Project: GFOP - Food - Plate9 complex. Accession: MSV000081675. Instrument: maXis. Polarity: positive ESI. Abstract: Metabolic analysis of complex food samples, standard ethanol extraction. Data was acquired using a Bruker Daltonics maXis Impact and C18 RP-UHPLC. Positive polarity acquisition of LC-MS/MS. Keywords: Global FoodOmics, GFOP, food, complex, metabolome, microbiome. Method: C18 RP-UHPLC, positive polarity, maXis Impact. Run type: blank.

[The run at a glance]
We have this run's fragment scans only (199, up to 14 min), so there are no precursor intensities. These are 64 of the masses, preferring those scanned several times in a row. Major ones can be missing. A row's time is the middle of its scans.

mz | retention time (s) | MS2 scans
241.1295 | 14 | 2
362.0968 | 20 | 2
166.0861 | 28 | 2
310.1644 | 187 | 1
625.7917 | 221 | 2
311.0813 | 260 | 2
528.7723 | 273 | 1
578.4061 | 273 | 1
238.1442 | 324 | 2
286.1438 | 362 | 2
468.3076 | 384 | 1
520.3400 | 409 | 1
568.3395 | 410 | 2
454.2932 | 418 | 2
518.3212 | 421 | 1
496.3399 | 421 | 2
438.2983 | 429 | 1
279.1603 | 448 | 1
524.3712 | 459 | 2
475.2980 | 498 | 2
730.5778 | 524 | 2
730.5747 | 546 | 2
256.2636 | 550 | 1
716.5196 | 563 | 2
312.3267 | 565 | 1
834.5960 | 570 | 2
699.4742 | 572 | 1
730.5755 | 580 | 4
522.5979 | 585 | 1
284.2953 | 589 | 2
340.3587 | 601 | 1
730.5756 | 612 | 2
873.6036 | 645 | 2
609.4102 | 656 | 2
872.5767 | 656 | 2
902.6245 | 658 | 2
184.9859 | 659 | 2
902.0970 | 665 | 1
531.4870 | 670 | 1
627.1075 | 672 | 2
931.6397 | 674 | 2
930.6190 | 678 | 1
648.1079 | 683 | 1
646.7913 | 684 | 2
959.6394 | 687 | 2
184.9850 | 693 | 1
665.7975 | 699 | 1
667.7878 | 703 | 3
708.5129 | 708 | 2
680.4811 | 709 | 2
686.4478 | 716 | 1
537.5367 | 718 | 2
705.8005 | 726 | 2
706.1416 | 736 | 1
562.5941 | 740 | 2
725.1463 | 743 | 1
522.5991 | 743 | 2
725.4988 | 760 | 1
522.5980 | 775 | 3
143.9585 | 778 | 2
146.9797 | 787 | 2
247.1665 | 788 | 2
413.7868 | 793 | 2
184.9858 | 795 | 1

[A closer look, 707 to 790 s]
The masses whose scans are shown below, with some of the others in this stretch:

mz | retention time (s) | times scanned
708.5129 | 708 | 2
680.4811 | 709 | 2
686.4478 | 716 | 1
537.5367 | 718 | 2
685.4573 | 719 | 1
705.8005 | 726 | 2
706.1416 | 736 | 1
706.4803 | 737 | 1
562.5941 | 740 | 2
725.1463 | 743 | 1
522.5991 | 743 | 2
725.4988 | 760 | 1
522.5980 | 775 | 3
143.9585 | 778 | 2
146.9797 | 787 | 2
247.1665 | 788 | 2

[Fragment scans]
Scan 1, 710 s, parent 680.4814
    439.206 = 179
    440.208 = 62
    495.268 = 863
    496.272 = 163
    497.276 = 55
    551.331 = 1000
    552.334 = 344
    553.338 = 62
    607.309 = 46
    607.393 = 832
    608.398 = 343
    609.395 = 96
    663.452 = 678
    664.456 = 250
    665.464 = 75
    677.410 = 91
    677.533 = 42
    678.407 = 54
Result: Tentative composition C42H67NO4P+. Confidence 0.86. Class: Organic phosphoric acids and derivatives.
Fragment ions: 663.452 C42H64O4P+ (loss of NH3) | 607.393 C38H56O4P+ (loss of C4H11N) | 495.268 C30H40O4P+ (loss of C12H27N)

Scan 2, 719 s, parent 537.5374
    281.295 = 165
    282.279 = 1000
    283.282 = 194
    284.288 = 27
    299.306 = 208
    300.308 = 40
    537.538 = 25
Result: [M+H]+ of C34H68N2O2; a weak lead is N-[2-(hexadecanoylamino)ethyl]hexadecanamide, CCCCCCCCCCCCCCCC(=O)NCCNC(=O)CCCCCCCCCCCCCCC or something close to it. Confidence 0.68. Class: Fatty Acyls.
Fragment ions: 537.538 precursor | 299.306 C18H39N2O+ | 282.279 C18H36NO+ | 281.295 C18H37N2+

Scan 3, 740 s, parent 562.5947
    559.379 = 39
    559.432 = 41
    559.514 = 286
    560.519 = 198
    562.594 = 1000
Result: Likely inorganic or metal-containing ion. Confidence 0.65.

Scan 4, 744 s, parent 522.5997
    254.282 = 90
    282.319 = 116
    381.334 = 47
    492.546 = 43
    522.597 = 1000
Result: Composition C36H76N+; not identified further. A better scan would help confirm this.

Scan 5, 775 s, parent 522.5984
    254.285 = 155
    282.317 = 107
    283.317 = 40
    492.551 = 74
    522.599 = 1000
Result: Tentative composition C36H76N+. A better scan would help confirm this.

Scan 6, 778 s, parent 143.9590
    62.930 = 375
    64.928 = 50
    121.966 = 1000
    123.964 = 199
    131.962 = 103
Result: Likely inorganic or metal-containing ion. Confidence 0.80.

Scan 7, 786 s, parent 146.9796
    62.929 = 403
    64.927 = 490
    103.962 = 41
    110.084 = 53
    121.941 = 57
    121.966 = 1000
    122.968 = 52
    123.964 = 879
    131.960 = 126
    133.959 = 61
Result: Likely inorganic or metal-containing ion. Confidence 0.80.

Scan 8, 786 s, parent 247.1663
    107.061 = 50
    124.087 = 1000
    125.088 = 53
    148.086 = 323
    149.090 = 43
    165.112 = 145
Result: Tentative composition C12H19N6+. Confidence 0.74.
Fragment ions: 148.086 C8H10N3+ (loss of C4H9N3) | 124.087 C6H10N3+ (loss of C6H9N3)

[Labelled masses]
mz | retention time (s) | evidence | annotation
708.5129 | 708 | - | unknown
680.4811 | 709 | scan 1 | tentatively C42H67NO4P+
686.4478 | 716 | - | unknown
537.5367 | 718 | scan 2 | tentatively N-[2-(hexadecanoylamino)ethyl]hexadecanamide or an isomer, C34H68N2O2 [M+H]+, usually a lab contaminant
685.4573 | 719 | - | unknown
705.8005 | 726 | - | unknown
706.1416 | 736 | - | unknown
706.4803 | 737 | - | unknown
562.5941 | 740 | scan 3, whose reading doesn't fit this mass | unknown
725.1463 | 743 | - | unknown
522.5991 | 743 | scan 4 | probably C36H76N+
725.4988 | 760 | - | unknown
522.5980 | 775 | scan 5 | tentatively C36H76N+
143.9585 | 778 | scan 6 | probably an inorganic or metal-containing ion
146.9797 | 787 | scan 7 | probably an inorganic or metal-containing ion
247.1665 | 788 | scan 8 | tentatively C12H19N6+